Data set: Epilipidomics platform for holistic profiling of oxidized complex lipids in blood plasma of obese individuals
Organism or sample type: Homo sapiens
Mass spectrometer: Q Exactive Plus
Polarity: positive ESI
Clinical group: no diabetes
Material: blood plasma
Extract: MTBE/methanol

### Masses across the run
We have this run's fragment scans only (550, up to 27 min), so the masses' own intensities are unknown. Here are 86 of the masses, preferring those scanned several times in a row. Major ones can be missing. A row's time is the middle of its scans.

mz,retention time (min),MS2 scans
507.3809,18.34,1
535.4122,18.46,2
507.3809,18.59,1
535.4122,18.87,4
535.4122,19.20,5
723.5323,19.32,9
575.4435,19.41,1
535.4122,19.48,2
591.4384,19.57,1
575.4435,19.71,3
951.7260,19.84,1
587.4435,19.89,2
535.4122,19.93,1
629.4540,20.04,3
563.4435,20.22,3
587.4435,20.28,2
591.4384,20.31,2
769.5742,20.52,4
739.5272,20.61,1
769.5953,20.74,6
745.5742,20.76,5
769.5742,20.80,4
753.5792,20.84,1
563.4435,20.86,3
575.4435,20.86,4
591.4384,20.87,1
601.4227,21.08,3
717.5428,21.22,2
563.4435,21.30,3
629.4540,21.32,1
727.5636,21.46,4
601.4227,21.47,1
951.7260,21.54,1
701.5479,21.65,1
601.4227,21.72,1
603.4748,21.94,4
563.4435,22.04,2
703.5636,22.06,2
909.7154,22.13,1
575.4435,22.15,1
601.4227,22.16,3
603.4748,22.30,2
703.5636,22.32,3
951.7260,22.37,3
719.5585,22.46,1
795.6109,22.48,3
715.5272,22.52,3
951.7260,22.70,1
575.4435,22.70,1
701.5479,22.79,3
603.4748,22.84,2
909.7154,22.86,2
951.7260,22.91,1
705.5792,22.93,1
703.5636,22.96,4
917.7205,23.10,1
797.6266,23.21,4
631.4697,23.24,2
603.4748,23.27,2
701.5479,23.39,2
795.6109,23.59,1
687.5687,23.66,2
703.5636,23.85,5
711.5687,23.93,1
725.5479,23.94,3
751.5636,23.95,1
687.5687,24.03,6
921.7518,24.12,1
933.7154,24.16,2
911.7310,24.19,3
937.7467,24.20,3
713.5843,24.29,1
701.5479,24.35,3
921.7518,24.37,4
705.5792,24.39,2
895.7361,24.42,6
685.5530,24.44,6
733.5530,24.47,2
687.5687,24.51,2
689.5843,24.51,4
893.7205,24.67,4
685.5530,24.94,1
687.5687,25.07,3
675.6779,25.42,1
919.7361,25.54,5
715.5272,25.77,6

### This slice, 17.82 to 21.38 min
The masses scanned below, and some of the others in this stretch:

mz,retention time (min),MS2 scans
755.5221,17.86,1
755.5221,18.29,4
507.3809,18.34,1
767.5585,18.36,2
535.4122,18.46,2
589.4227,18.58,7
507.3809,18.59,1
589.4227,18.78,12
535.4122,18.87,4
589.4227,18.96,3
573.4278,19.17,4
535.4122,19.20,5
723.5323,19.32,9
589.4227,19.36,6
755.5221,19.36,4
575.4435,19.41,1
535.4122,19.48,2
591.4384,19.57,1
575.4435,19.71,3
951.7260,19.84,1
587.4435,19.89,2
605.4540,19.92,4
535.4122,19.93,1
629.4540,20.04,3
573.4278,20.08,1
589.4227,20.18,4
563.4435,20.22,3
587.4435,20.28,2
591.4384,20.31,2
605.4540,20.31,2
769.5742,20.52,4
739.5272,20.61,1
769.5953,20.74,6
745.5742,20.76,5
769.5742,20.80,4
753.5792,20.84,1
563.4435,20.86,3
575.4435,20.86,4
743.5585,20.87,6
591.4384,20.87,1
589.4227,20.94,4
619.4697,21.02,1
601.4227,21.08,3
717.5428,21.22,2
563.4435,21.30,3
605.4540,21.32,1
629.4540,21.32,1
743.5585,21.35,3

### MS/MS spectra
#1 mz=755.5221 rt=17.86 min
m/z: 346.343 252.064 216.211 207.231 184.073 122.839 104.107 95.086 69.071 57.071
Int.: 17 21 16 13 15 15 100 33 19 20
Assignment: Ion formula probably C42H76O9P+. Much of the strong signal is not assigned to this ion.

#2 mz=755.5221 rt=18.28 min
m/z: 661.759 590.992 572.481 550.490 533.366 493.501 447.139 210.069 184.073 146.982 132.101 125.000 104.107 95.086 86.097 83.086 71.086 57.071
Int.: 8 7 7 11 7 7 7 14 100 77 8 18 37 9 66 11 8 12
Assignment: By mass alone: 104.107 C5H14NO+, 95.086 C7H11+, 86.097 C5H12N+, 83.086 C6H11+, 71.086 C5H11+.

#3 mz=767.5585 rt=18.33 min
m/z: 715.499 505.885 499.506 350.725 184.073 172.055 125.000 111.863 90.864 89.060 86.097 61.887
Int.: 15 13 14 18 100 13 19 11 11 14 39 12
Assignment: By mass alone: 89.060 C4H9O2+, 86.097 C5H12N+.

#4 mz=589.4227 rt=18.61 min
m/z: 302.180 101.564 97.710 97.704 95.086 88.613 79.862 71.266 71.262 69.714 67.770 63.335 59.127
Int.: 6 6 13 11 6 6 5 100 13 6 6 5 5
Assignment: Ion formula probably C32H62O7P+. This scan alone may not settle the call. Much of the strong signal is not assigned to this ion.

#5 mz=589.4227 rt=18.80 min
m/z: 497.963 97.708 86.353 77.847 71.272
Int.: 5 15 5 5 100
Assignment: Ion formula probably C32H62O7P+. This scan alone may not settle the call. Much of the strong signal is not assigned to this ion.

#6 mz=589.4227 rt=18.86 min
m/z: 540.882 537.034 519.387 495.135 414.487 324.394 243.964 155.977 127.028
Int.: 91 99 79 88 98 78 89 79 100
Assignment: Ion formula probably C32H62O7P+. This scan alone may not settle the call.

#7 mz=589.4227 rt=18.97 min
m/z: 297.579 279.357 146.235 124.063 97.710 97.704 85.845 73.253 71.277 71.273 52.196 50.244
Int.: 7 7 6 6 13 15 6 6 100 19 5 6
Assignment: Ion formula probably C32H62O7P+. This scan alone may not settle the call. Much of the strong signal is not assigned to this ion.

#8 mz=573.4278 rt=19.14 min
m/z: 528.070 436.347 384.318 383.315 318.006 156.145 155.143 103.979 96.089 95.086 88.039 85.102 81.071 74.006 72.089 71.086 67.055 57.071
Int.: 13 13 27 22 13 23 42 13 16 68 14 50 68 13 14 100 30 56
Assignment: By mass alone: 95.086 C7H11+, 88.039 C3H6NO2+, 85.102 C6H13+, 81.071 C6H9+, 67.055 C5H7+.

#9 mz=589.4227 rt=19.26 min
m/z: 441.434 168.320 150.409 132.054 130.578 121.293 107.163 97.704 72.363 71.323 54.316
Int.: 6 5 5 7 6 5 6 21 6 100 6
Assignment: Ion formula probably C32H62O7P+. This scan alone may not settle the call. Much of the strong signal is not assigned to this ion.

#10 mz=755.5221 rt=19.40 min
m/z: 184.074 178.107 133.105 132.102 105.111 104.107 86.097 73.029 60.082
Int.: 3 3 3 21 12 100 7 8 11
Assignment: By mass alone: 104.107 C5H14NO+, 86.097 C5H12N+, 73.029 C3H5O2+.

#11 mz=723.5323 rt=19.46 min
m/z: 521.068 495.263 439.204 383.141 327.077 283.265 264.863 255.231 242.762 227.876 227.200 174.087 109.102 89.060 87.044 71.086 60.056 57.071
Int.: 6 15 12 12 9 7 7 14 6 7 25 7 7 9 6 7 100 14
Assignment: By mass alone: 109.102 C8H13+, 89.060 C4H9O2+, 87.044 C4H7O2+, 71.086 C5H11+.

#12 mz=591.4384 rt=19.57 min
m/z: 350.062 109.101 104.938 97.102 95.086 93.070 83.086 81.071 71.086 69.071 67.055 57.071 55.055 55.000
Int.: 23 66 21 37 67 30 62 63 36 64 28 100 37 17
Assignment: By mass alone: 109.101 C8H13+, 97.102 C7H13+, 95.086 C7H11+, 93.070 C7H9+, 81.071 C6H9+, 71.086 C5H11+.

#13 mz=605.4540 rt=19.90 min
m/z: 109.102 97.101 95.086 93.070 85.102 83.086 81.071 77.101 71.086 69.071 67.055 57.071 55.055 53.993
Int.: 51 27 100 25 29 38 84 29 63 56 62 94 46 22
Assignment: By mass alone: 109.102 C8H13+, 97.101 C7H13+, 95.086 C7H11+, 93.070 C7H9+, 85.102 C6H13+, 83.086 C6H11+, 81.071 C6H9+, 71.086 C5H11+, 69.071 C5H9+.

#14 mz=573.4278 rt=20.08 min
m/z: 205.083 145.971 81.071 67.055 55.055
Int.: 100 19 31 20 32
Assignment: C37H58NaO3+; most likely C37H58O3 as [M+Na]+. No structure assigned. This scan alone may not settle the call. (p = 0.77).
Fragment ions:
55.055 C4H7+
67.055 C5H7+
81.071 C6H9+
205.083 C10H14NaO3+

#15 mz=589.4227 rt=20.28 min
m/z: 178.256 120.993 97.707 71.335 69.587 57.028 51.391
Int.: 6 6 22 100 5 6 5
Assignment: Ion formula probably C32H62O7P+. This scan alone may not settle the call. Much of the strong signal is not assigned to this ion.

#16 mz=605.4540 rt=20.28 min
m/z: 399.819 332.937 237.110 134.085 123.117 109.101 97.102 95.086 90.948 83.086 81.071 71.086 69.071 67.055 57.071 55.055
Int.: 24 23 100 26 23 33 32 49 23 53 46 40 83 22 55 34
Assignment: By mass alone: 123.117 C9H15+, 109.101 C8H13+, 97.102 C7H13+, 95.086 C7H11+, 83.086 C6H11+, 81.071 C6H9+.

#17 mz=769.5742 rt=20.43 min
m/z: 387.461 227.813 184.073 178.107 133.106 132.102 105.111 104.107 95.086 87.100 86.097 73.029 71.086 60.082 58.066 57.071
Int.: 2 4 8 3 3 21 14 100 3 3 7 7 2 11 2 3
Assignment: By mass alone: 104.107 C5H14NO+, 86.097 C5H12N+, 73.029 C3H5O2+.

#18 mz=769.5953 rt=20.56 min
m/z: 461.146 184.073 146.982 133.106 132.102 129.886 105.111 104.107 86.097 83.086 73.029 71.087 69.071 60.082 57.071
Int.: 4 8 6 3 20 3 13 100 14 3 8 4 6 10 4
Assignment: By mass alone: 132.102 C6H14NO2+, 104.107 C5H14NO+, 86.097 C5H12N+, 69.071 C5H9+.

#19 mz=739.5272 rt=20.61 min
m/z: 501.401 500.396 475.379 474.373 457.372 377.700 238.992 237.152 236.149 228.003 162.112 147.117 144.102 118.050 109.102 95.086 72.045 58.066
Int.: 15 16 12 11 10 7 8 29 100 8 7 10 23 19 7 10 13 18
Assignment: By mass alone: 118.050 C4H8NO3+, 109.102 C8H13+, 95.086 C7H11+, 72.045 C3H6NO+.

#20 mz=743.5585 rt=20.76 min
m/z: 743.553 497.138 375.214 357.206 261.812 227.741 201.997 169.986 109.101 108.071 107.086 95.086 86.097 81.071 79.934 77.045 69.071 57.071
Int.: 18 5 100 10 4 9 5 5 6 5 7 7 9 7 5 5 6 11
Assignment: By mass alone: 109.101 C8H13+, 107.086 C8H11+, 95.086 C7H11+, 86.097 C5H12N+, 81.071 C6H9+, 69.071 C5H9+.

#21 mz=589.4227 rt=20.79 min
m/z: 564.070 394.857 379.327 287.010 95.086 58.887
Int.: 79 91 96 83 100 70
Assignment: Ion formula probably C32H62O7P+. This scan alone may not settle the call.

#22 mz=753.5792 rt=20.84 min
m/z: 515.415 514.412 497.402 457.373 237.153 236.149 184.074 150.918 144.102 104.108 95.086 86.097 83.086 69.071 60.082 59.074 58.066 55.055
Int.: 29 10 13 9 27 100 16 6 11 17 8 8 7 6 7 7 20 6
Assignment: By mass alone: 144.102 C7H14NO2+, 104.108 C5H14NO+, 95.086 C7H11+, 86.097 C5H12N+, 69.071 C5H9+.

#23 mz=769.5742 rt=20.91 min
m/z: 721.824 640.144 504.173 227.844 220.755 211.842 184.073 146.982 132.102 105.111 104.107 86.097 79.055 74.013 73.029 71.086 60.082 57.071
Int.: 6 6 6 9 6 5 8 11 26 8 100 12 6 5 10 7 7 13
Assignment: By mass alone: 132.102 C6H14NO2+, 104.107 C5H14NO+, 86.097 C5H12N+, 79.055 C6H7+, 73.029 C3H5O2+.

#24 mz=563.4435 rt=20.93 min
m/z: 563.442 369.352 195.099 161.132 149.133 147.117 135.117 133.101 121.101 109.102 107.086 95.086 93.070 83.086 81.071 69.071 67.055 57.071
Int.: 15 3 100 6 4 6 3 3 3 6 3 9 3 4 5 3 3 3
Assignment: Ion formula probably C36H60NaO3+. (p = 0.61). Class: Steroids and steroid derivatives.
Possible structures for C36H60O3 [M+Na]+ (probability):
CC(C)CCCC(C)C1CCC2C3CC=C4CC(OC(=O)CCCCCCCC=O)CCC4(C)C3CCC12C 34%
CC(=O)CCCCCCC(=O)OC1CCC2(C)C(=CCC3C2CCC2(C)C(C(C)CCCC(C)C)CCC32)C1 7%
other 59%
Fragment ions:
81.071 C6H9+
95.086 C7H11+
109.102 C8H13+
147.117 C11H15+
149.133 C11H17+
161.132 C12H17+
195.099 C9H16NaO3+
563.442 C36H60NaO3+ (precursor)

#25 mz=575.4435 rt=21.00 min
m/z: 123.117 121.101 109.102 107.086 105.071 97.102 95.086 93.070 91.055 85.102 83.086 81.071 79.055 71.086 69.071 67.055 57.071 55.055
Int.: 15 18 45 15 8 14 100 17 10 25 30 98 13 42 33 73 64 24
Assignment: By mass alone: 123.117 C9H15+, 121.101 C9H13+, 109.102 C8H13+, 107.086 C8H11+, 105.071 C8H9+, 97.102 C7H13+, 95.086 C7H11+, 93.070 C7H9+, 91.055 C7H7+, 85.102 C6H13+, 83.086 C6H11+, 81.071 C6H9+, 71.086 C5H11+, 69.071 C5H9+.

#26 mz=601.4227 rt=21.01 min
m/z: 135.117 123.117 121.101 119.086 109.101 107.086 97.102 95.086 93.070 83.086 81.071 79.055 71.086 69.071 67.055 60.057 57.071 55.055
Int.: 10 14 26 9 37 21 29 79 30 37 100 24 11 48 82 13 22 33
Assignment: By mass alone: 123.117 C9H15+, 121.101 C9H13+, 119.086 C9H11+, 109.101 C8H13+, 107.086 C8H11+, 97.102 C7H13+, 95.086 C7H11+, 93.070 C7H9+, 83.086 C6H11+, 81.071 C6H9+, 79.055 C6H7+, 71.086 C5H11+.

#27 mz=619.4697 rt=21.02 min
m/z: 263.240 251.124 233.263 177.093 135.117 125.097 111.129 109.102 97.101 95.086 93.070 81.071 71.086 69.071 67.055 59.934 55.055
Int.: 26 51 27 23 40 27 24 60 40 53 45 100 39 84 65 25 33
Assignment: Ion formula probably C41H63O4+.
Fragment ions:
55.055 C4H7+
67.055 C5H7+
69.071 C5H9+
71.086 C5H11+
81.071 C6H9+
93.070 C7H9+
95.086 C7H11+
97.101 C7H13+
109.102 C8H13+
125.097 C8H13O+
135.117 C10H15+

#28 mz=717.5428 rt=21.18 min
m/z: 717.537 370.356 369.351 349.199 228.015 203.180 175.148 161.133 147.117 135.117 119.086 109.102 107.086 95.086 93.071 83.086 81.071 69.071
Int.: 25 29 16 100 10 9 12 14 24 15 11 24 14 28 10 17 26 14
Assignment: By mass alone: 119.086 C9H11+, 109.102 C8H13+, 107.086 C8H11+, 95.086 C7H11+, 93.071 C7H9+, 83.086 C6H11+, 81.071 C6H9+, 69.071 C5H9+.

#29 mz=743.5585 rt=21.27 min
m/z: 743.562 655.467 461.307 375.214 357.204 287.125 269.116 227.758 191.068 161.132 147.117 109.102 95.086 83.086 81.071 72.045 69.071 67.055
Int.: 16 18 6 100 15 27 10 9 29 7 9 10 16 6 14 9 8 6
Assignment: Ion formula probably C47H76NaO5+.

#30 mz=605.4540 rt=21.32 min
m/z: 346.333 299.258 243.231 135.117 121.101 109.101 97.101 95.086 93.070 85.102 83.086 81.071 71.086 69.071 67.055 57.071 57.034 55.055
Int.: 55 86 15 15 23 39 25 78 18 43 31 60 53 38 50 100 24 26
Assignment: By mass alone: 135.117 C10H15+, 109.101 C8H13+, 97.101 C7H13+, 95.086 C7H11+, 93.070 C7H9+, 83.086 C6H11+, 81.071 C6H9+, 67.055 C5H7+.

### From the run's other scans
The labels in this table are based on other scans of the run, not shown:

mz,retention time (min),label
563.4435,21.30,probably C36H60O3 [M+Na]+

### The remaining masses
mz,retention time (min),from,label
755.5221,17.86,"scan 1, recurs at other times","tentatively C42H76O9P+ (the spectrum may be mixed) (perhaps background, or a peak's tail)"
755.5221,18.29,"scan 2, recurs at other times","unassigned (perhaps background, or a peak's tail)"
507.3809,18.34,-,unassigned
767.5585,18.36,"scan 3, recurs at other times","unassigned (perhaps background, or a peak's tail)"
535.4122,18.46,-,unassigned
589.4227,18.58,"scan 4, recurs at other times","tentatively C32H62O7P+ (the spectrum may be mixed) (perhaps background, or a peak's tail)"
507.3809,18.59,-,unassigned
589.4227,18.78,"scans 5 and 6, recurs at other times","tentatively C32H62O7P+ (the spectrum may be mixed) (perhaps background, or a peak's tail)"
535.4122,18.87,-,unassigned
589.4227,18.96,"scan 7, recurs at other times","tentatively C32H62O7P+ (the spectrum may be mixed) (perhaps background, or a peak's tail)"
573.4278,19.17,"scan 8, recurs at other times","unassigned (perhaps background, or a peak's tail)"
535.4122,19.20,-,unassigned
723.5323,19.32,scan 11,unassigned
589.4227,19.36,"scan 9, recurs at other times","tentatively C32H62O7P+ (the spectrum may be mixed) (perhaps background, or a peak's tail)"
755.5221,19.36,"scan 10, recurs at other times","unassigned (perhaps background, or a peak's tail)"
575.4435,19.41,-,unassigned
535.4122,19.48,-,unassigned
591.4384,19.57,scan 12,unassigned
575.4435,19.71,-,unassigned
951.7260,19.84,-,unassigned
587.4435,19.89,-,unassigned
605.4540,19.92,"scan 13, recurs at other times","unassigned (perhaps background, or a peak's tail)"
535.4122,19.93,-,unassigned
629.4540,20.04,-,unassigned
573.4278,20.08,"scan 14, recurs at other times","probably C37H58O3 [M+Na]+ (perhaps background, or a peak's tail)"
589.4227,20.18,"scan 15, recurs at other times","tentatively C32H62O7P+ (the spectrum may be mixed) (perhaps background, or a peak's tail)"
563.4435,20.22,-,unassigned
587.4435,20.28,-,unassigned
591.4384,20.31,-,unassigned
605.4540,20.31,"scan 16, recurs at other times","unassigned (perhaps background, or a peak's tail)"
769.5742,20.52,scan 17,unassigned
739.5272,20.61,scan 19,unassigned
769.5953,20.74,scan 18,unassigned
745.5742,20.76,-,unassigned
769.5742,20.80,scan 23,unassigned
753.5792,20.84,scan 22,unassigned
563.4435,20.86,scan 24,tentatively C36H60NaO3+
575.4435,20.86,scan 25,unassigned
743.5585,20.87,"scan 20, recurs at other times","unassigned (perhaps background, or a peak's tail)"
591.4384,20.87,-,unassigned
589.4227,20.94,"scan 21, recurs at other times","tentatively C32H62O7P+ (perhaps background, or a peak's tail)"
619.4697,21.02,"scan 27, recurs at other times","tentatively C41H63O4+ (perhaps background, or a peak's tail)"
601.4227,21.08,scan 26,unassigned
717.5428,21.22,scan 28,unassigned
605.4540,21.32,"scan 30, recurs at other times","unassigned (perhaps background, or a peak's tail)"
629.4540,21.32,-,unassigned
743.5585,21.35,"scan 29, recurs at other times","tentatively C47H76NaO5+ (perhaps background, or a peak's tail)"